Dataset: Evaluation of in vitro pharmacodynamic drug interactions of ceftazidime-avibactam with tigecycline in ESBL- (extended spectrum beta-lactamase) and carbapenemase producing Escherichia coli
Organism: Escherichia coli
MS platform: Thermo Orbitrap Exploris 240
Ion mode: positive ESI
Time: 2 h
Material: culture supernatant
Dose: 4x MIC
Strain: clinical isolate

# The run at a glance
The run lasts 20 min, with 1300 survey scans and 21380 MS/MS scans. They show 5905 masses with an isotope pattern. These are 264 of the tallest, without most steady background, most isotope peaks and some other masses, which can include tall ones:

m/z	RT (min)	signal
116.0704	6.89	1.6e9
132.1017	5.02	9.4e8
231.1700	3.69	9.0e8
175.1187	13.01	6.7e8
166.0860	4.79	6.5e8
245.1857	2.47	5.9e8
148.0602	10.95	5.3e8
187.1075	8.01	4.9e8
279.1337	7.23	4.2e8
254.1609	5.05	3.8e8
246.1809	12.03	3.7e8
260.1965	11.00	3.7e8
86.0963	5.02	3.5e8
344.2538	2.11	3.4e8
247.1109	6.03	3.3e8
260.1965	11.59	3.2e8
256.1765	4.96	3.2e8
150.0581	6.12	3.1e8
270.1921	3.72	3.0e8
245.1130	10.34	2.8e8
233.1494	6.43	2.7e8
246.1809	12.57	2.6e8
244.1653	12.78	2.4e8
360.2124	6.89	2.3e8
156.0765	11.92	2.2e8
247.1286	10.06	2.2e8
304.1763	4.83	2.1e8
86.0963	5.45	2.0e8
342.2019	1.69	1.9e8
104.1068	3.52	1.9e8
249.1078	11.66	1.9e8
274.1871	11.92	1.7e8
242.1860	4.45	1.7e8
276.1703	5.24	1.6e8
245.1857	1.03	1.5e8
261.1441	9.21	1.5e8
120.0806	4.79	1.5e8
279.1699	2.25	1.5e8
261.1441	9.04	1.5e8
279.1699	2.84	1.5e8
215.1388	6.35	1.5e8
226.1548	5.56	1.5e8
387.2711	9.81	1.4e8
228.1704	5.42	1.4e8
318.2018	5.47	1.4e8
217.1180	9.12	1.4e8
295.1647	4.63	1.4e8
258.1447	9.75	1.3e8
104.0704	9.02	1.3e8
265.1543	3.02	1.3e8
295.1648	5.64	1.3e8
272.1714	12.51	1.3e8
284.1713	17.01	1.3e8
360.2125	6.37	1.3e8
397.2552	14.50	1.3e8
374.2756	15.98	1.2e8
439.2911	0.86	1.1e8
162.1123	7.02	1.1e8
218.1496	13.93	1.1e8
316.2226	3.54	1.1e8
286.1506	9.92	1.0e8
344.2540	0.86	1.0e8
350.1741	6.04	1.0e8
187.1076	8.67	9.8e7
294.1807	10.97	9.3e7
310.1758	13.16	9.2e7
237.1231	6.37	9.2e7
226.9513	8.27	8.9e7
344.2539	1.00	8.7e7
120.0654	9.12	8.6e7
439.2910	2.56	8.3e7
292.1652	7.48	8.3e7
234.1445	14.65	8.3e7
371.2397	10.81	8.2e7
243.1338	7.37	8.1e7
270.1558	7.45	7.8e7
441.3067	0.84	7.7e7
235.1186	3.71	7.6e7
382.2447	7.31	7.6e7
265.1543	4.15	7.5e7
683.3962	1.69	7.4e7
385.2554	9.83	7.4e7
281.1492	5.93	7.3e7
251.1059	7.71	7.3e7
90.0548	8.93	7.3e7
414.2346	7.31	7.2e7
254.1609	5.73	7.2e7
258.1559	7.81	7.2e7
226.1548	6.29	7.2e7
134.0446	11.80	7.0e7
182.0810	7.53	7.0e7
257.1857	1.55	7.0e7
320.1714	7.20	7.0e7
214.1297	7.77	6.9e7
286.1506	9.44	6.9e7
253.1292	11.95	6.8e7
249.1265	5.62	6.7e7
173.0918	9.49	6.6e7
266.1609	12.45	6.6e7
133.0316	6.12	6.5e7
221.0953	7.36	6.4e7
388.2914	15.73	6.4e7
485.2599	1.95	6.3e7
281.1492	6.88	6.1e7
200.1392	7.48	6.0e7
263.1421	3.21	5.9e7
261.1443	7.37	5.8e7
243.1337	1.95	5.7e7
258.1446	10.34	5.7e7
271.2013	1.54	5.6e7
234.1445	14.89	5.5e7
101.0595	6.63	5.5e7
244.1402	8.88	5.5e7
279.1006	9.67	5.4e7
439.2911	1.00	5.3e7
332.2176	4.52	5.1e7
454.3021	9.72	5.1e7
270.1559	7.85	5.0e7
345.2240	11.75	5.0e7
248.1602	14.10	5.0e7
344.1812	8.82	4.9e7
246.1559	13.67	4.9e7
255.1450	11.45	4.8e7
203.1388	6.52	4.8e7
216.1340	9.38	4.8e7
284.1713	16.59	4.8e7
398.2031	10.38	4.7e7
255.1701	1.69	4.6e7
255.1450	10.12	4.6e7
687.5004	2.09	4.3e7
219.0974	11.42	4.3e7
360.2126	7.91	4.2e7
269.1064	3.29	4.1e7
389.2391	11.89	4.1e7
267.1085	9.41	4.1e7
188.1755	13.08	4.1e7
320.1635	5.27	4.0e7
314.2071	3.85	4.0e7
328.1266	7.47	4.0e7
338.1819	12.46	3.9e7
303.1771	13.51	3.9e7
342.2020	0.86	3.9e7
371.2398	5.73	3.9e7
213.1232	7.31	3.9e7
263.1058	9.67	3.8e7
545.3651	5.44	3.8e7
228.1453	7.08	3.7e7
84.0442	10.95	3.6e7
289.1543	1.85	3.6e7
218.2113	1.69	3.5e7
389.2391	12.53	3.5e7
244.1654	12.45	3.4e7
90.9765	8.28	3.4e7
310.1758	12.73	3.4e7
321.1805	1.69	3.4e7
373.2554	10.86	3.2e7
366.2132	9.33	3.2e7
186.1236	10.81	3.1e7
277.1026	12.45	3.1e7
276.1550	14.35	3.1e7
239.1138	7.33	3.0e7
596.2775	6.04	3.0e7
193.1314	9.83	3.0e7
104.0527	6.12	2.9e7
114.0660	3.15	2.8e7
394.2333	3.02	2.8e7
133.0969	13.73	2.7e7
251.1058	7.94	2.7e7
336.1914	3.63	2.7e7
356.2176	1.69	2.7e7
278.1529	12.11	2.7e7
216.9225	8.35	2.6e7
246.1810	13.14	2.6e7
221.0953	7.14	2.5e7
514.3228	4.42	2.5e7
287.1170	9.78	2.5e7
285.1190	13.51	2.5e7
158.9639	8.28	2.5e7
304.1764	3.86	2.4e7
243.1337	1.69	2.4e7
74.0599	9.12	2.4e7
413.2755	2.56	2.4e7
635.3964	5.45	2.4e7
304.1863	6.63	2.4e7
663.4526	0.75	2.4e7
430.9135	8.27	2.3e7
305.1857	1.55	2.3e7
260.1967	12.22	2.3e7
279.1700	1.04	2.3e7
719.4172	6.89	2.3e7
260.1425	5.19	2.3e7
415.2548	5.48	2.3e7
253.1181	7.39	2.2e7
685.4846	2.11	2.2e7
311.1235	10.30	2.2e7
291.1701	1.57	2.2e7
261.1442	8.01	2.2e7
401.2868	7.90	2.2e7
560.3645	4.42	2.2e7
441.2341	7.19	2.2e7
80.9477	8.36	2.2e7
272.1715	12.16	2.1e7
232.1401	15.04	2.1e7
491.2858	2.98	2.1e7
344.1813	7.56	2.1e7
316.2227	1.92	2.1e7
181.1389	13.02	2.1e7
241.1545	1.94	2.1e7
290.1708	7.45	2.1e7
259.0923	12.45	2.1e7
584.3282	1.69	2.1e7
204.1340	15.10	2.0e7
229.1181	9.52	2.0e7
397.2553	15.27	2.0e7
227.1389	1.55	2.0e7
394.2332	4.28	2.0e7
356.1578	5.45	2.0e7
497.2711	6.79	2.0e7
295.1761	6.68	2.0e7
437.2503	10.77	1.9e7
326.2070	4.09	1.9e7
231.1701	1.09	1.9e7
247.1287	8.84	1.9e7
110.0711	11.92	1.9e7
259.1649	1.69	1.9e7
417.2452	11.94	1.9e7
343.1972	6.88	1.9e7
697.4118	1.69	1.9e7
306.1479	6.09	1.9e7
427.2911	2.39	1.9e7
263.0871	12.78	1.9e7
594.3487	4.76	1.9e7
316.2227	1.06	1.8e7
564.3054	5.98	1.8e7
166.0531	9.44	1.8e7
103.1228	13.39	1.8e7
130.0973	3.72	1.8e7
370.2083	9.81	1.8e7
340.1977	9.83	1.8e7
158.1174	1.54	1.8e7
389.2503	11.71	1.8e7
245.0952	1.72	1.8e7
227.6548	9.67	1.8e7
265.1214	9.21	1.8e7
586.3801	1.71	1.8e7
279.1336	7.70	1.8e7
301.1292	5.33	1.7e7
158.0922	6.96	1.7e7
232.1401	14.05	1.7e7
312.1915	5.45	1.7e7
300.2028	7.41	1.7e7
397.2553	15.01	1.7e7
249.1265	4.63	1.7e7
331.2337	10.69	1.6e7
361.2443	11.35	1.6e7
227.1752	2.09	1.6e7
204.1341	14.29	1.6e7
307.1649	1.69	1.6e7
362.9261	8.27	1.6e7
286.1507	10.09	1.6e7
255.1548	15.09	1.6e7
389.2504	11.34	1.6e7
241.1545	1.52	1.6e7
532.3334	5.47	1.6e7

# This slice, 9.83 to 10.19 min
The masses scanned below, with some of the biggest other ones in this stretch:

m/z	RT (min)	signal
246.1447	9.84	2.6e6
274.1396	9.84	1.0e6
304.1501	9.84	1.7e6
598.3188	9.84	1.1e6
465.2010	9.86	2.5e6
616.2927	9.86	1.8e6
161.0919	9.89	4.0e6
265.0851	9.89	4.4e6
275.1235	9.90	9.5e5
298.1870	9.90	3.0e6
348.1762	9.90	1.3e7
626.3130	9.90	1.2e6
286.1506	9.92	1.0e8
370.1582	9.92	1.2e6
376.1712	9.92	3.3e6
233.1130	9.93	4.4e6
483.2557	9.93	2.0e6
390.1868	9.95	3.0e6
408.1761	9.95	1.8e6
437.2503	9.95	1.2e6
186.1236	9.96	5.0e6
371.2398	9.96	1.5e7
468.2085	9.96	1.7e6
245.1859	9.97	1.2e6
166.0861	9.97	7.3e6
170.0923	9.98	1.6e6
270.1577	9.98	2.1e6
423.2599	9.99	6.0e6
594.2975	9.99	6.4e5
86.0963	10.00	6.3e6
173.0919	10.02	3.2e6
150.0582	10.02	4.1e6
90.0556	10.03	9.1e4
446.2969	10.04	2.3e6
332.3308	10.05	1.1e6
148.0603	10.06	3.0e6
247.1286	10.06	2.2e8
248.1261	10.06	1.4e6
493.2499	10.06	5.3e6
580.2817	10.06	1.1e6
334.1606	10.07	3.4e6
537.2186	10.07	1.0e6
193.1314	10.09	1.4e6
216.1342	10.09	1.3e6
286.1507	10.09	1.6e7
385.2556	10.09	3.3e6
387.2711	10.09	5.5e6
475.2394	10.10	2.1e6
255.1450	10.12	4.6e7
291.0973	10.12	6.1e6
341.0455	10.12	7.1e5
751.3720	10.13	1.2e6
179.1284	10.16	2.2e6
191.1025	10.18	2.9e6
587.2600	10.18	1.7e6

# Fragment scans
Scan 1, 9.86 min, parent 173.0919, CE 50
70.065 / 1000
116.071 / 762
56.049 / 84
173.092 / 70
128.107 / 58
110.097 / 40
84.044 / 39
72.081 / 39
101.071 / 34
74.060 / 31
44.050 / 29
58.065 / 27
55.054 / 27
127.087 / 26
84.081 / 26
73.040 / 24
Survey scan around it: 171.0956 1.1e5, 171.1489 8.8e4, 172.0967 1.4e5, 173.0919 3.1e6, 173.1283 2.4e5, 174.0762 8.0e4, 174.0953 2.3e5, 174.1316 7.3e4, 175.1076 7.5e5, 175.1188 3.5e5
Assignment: Fragment formulas: 116.071 C5H10NO2+, 70.065 C4H8N+, 56.049 C3H6N+. Glycyl-L-proline, NCC(=O)N1CCCC1C(=O)O or a close isomer (C7H12N2O3, [M+H]+).

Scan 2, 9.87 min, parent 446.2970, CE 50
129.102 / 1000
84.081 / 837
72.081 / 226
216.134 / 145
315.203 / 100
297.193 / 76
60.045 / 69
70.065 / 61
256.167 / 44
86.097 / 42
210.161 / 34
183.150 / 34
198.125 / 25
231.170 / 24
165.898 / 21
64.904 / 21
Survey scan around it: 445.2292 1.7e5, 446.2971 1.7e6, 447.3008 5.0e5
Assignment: Fragments: 129.102 C6H13N2O+, 84.081 C5H10N+. Likely formula C20H39N5O6 ([M+H]+, ion C20H40N5O6+).

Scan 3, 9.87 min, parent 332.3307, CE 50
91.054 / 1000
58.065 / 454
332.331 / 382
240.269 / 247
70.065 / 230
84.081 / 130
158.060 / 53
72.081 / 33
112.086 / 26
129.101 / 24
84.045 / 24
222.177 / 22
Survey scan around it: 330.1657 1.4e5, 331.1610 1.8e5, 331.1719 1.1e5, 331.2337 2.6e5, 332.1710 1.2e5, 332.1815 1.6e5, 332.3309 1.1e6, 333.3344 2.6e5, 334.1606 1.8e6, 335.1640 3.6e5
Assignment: Composition C23H42N+; not identified further.

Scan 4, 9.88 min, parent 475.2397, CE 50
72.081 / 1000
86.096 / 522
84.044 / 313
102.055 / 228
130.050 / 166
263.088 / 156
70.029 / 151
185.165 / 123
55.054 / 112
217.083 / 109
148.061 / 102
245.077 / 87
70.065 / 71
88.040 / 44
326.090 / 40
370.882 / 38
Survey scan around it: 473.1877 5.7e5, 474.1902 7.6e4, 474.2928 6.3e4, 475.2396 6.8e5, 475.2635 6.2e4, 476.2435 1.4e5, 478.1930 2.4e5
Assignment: Fragments: 102.055 C4H8NO2+, 86.096 C5H12N+, 84.044 C4H6NO+, 72.081 C4H10N+. Likely formula C20H34N4O9 ([M+H]+, ion C20H35N4O9+).

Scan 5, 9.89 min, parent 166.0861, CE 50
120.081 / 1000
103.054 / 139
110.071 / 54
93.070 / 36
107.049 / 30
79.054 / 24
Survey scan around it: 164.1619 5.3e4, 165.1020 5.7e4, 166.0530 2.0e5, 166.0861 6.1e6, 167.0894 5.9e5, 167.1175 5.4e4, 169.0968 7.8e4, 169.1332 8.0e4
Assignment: Assigned product ions: 120.081 C8H10N+, 103.054 C8H7+, 93.070 C7H9+. Putatively Phenylalanine (C9H11NO2, [M+H]+): NC(Cc1ccccc1)C(=O)O

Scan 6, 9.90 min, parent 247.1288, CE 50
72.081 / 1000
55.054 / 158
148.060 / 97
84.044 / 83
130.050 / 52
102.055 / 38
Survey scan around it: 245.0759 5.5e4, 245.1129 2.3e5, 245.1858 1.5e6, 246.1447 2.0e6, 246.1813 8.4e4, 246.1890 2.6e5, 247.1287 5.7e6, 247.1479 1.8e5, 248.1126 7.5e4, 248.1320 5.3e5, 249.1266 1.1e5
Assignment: Characteristic ions: 72.081 valine immonium. [M+H]+, C10H18N2O5, OC(=O)C(CCC(=O)O)NC(=O)C(N)C(C)C, Val-Glu [level 2]

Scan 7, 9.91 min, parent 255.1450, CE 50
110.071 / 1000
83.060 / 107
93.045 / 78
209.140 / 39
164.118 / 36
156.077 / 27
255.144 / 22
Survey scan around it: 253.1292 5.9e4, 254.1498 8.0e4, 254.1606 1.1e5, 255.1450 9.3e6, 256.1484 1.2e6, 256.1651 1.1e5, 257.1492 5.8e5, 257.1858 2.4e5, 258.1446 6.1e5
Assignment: Fragments: 110.071 C5H8N3+, 93.045 C5H5N2+, 83.060 C4H7N2+. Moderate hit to histidyl-dl-valine, CC(C)C(NC(=O)C(N)Cc1c[nH]cn1)C(=O)O; C11H18N4O3 as [M+H]+. The formula is firmer than the structure.

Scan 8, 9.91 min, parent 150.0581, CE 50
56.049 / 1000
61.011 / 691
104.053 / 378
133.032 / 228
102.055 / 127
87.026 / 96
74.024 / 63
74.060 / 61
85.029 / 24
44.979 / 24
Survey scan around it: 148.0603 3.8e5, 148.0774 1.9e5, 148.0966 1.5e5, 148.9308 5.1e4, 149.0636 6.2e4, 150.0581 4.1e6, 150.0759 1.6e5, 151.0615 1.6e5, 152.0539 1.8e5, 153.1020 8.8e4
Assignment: Assigned product ions: 104.053 C4H10NS+, 61.011 C2H5S+, 56.049 C3H6N+. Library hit: Methionine; C5H11NO2S; [M+H]+; CSCCC(N)C(=O)O.

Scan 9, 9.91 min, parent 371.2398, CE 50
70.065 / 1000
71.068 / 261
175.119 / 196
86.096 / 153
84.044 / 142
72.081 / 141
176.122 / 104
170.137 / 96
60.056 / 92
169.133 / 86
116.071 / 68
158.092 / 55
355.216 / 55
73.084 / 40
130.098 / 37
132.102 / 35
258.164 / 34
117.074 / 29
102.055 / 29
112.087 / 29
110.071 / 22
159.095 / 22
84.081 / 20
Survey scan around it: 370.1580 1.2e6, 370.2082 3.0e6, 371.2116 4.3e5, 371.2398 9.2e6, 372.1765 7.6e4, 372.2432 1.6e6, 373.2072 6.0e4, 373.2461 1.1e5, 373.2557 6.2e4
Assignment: Fragment formulas: 175.119 C6H15N4O2+, 70.065 C4H8N+. Likely formula C16H30N6O4 ([M+H]+, ion C16H31N6O4+).

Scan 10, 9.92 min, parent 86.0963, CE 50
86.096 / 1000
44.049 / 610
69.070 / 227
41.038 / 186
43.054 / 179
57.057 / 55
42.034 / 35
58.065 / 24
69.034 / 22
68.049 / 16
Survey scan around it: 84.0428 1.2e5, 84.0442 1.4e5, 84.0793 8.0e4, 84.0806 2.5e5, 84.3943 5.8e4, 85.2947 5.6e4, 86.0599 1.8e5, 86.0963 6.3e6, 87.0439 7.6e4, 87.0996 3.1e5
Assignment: Fragment formulas: 69.070 C5H9+, 44.049 C2H6N+, 41.038 C3H5+. Composition C5H12N+; not identified further. Possibly formed in the source.

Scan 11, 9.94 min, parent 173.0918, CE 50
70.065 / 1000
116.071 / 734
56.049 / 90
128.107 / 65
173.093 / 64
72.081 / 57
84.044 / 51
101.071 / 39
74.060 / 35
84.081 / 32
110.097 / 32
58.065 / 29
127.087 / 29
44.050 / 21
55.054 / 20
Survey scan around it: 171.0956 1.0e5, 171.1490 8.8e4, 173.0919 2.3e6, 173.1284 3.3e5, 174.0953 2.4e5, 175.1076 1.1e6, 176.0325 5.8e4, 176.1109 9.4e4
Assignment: Fragments: 116.071 C5H10NO2+, 70.065 C4H8N+. Glycyl-L-proline, NCC(=O)N1CCCC1C(=O)O or a close isomer (C7H12N2O3, [M+H]+). Likely class: Carboxylic acids and derivatives.

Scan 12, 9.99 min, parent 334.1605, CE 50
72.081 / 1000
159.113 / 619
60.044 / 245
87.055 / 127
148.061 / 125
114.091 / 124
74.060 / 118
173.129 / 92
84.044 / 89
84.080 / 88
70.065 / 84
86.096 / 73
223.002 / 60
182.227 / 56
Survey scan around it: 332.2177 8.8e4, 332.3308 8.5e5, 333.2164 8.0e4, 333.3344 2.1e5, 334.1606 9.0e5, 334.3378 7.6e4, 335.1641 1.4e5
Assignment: Tentatively Ser-Val-Glu, CC(C)C(NC(=O)C(N)CO)C(=O)NC(CCC(=O)O)C(=O)O or a related isomer (C13H23N3O7, [M+H]+).

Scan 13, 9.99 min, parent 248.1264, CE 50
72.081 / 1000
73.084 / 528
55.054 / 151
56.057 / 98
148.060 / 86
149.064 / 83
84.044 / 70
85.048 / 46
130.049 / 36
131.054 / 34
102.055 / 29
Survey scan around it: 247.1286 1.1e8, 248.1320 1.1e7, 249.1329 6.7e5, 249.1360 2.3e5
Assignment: By mass alone: 84.044 C4H6NO+, 72.081 C4H10N+, 55.054 C4H7+. No formula scored well. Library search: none. The spectrum may be mixed.

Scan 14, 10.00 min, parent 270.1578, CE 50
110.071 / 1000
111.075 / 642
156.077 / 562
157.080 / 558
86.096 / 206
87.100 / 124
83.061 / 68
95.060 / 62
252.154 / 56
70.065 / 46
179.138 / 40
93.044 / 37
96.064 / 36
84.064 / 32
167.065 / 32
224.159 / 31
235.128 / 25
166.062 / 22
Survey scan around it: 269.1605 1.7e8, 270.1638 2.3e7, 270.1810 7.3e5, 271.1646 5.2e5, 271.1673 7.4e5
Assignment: By mass alone: 156.077 C6H10N3O2+, 110.071 C5H8N3+, 95.060 C5H7N2+, 86.096 C5H12N+, 83.061 C4H7N2+. Possible markers: 110.071 (histidine immonium), 86.096 (leucine or isoleucine immonium). No formula scored well. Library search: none. The spectrum may be mixed.

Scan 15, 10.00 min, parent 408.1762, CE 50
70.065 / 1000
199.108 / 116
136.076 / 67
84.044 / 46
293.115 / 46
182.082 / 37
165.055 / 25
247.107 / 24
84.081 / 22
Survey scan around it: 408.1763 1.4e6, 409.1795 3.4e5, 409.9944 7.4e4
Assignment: Assigned product ions: 199.108 C9H15N2O3+, 136.076 C8H10NO+, 84.044 C4H6NO+, 70.065 C4H8N+. Likely Pro-Glu-Tyr, O=C(O)CCC(NC(=O)C1CCCN1)C(=O)NC(Cc1ccc(O)cc1)C(=O)O or a close isomer (C19H25N3O7, [M+H]+).

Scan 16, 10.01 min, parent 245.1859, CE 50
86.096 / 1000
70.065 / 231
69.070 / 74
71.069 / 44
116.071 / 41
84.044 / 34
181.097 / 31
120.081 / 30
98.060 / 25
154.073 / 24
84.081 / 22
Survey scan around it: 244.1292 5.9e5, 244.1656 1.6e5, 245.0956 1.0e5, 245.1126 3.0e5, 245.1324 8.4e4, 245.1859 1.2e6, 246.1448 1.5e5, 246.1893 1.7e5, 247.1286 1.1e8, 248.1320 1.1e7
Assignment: Assigned ions: 86.096 C5H12N+, 70.065 C4H8N+. Tentatively H-Leu-Ile-OH, CCC(C)C(NC(=O)C(N)CC(C)C)C(=O)O or a related isomer (C12H24N2O3, [M+H]+).

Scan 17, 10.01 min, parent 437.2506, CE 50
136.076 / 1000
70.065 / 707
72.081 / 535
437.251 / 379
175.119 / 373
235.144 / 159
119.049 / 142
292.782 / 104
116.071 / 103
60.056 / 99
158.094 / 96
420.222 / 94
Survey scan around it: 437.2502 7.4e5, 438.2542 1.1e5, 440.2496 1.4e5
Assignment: Tentatively Tyr-Val-Arg, CC(C)C(NC(=O)C(N)Cc1ccc(O)cc1)C(=O)NC(CCCN=C(N)N)C(=O)O or a related isomer (C20H32N6O5, [M+H]+).
Ranked candidates for C20H32N6O5 [M+H]+: Tyr-Val-Arg, CC(C)C(NC(=O)C(N)Cc1ccc(O)cc1)C(=O)NC(CCCN=C(N)N)C(=O)O (0.24); other (0.76)

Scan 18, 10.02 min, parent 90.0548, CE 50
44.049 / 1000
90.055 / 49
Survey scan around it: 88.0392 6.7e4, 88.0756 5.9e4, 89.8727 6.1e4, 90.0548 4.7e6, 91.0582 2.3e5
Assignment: Neutral losses: CH2O2 to 44.049. Likely formula C3H7NO2 ([M+H]+, ion C3H8NO2+). This scan alone may not settle the call.
Ranked candidates for C3H7NO2 [M+H]+: Alanine, CC(N)C(=O)O (0.31); Sarcosine, CNCC(=O)O (0.03); other (0.66)

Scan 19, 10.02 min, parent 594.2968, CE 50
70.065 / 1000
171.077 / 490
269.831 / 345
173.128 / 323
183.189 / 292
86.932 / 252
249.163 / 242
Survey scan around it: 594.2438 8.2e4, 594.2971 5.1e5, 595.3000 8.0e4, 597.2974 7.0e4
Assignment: By mass alone: 173.128 C8H17N2O2+, 70.065 C4H8N+. Possible markers: 70.065 (proline immonium). No formula scored well. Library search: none.

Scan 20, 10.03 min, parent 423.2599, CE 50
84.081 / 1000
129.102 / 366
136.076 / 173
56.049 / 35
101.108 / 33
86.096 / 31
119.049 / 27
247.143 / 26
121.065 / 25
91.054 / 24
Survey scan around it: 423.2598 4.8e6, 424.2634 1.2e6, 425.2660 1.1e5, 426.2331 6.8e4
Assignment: Fragment formulas: 129.102 C6H13N2O+, 84.081 C5H10N+. Likely formula C21H34N4O5 ([M+H]+, ion C21H35N4O5+).

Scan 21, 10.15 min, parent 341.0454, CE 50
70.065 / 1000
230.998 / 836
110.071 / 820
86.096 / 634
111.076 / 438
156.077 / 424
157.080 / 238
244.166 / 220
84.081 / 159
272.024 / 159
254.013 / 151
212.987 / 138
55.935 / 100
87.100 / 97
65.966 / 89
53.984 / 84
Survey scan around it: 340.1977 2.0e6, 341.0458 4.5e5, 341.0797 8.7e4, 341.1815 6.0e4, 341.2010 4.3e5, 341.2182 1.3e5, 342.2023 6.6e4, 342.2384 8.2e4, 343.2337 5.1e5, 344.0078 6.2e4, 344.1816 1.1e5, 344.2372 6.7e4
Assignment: By mass alone: 110.071 C5H8N3+, 86.096 C5H12N+, 84.081 C5H10N+, 70.065 C4H8N+. Possible markers: 110.071 (histidine immonium), 86.096 (leucine or isoleucine immonium), 84.081 (lysine or pipecolate immonium). No formula scored well. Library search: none. The spectrum may be mixed.

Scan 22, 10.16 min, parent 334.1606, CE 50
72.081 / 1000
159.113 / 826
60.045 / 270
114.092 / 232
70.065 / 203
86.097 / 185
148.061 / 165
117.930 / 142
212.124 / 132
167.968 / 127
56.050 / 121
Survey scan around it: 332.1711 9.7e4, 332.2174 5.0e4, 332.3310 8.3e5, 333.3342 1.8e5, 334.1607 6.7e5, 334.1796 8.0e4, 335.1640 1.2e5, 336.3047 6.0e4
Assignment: Tentatively Ser-Val-Glu, CC(C)C(NC(=O)C(N)CO)C(=O)NC(CCC(=O)O)C(=O)O or a related isomer (C13H23N3O7, [M+H]+).

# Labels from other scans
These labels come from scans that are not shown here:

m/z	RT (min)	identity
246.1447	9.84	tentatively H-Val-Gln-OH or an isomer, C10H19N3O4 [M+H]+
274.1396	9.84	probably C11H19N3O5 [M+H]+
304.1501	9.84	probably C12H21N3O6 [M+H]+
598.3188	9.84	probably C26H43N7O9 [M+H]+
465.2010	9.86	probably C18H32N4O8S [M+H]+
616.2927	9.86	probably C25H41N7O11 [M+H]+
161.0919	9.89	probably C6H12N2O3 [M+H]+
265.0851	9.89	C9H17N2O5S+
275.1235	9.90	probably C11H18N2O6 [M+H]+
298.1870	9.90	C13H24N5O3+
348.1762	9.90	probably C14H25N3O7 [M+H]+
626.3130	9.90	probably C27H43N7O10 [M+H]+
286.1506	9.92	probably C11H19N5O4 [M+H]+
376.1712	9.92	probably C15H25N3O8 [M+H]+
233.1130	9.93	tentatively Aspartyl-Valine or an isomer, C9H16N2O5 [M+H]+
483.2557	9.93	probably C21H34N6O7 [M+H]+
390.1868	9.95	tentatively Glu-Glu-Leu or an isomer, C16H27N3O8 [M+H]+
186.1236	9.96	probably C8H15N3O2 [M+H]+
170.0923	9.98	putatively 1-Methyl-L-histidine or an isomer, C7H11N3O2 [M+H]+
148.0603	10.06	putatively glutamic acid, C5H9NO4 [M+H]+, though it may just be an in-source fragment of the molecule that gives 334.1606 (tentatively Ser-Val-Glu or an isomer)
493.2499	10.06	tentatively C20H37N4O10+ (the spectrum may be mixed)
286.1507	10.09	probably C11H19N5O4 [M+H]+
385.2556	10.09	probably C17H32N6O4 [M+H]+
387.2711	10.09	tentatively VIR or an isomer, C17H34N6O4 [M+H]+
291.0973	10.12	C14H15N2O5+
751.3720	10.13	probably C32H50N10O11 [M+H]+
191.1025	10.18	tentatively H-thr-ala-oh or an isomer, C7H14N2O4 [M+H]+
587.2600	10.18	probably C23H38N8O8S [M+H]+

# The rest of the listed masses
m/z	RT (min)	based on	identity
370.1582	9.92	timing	probably [M+Na]+ of the molecule that gives 348.1762 (C14H25N3O7)
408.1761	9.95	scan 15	likely Pro-Glu-Tyr or an isomer, C19H25N3O7 [M+H]+
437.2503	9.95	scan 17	tentatively Tyr-Val-Arg or an isomer, C20H32N6O5 [M+H]+
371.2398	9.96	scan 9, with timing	probably [2M+H]+ of the molecule that gives 186.1236 (C8H15N3O2)
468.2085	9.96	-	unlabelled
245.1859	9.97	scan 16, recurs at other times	tentatively H-Leu-Ile-OH or an isomer, C12H24N2O3 [M+H]+ (perhaps background, or a peak's tail)
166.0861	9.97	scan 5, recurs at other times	putatively Phenylalanine, C9H11NO2 [M+H]+ (perhaps background, or a peak's tail)
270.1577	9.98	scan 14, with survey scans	probably an isotope peak of 269.1606
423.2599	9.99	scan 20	probably C21H34N4O5 [M+H]+
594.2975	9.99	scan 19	unlabelled
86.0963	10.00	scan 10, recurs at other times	C5H12N+ (perhaps background, or a peak's tail)
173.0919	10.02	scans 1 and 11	Glycyl-L-proline or an isomer, C7H12N2O3 [M+H]+
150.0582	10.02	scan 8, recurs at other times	putatively Methionine, C5H11NO2S [M+H]+ (perhaps background, or a peak's tail)
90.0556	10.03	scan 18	probably C3H7NO2 [M+H]+
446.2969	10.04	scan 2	probably C20H39N5O6 [M+H]+
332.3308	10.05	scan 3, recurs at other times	C23H42N+ (perhaps background, or a peak's tail)
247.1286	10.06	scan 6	putatively Val-Glu, C10H18N2O5 [M+H]+
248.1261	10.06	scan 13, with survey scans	probably an isotope peak of 247.1286
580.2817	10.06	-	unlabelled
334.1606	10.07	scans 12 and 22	tentatively Ser-Val-Glu or an isomer, C13H23N3O7 [M+H]+
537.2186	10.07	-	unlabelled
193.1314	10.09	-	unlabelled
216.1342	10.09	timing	probably an in-source fragment of the molecule that gives 446.2969 (C20H39N5O6)
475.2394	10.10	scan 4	probably C20H34N4O9 [M+H]+
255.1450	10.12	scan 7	tentatively histidyl-dl-valine or an isomer, C11H18N4O3 [M+H]+
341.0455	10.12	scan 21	unlabelled
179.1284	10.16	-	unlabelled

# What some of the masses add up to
- At 9.90 min, 2 masses probably come from one molecule, C14H25N3O7: 348.1762 [M+H]+ and 370.1582 [M+Na]+.
- At 9.96 min, 2 masses probably come from one molecule, C8H15N3O2: 186.1236 [M+H]+ and 371.2398 [2M+H]+.
- At 10.04 min, 2 masses probably come from one molecule, C20H39N5O6: 446.2969 [M+H]+ and 216.1342 fragment.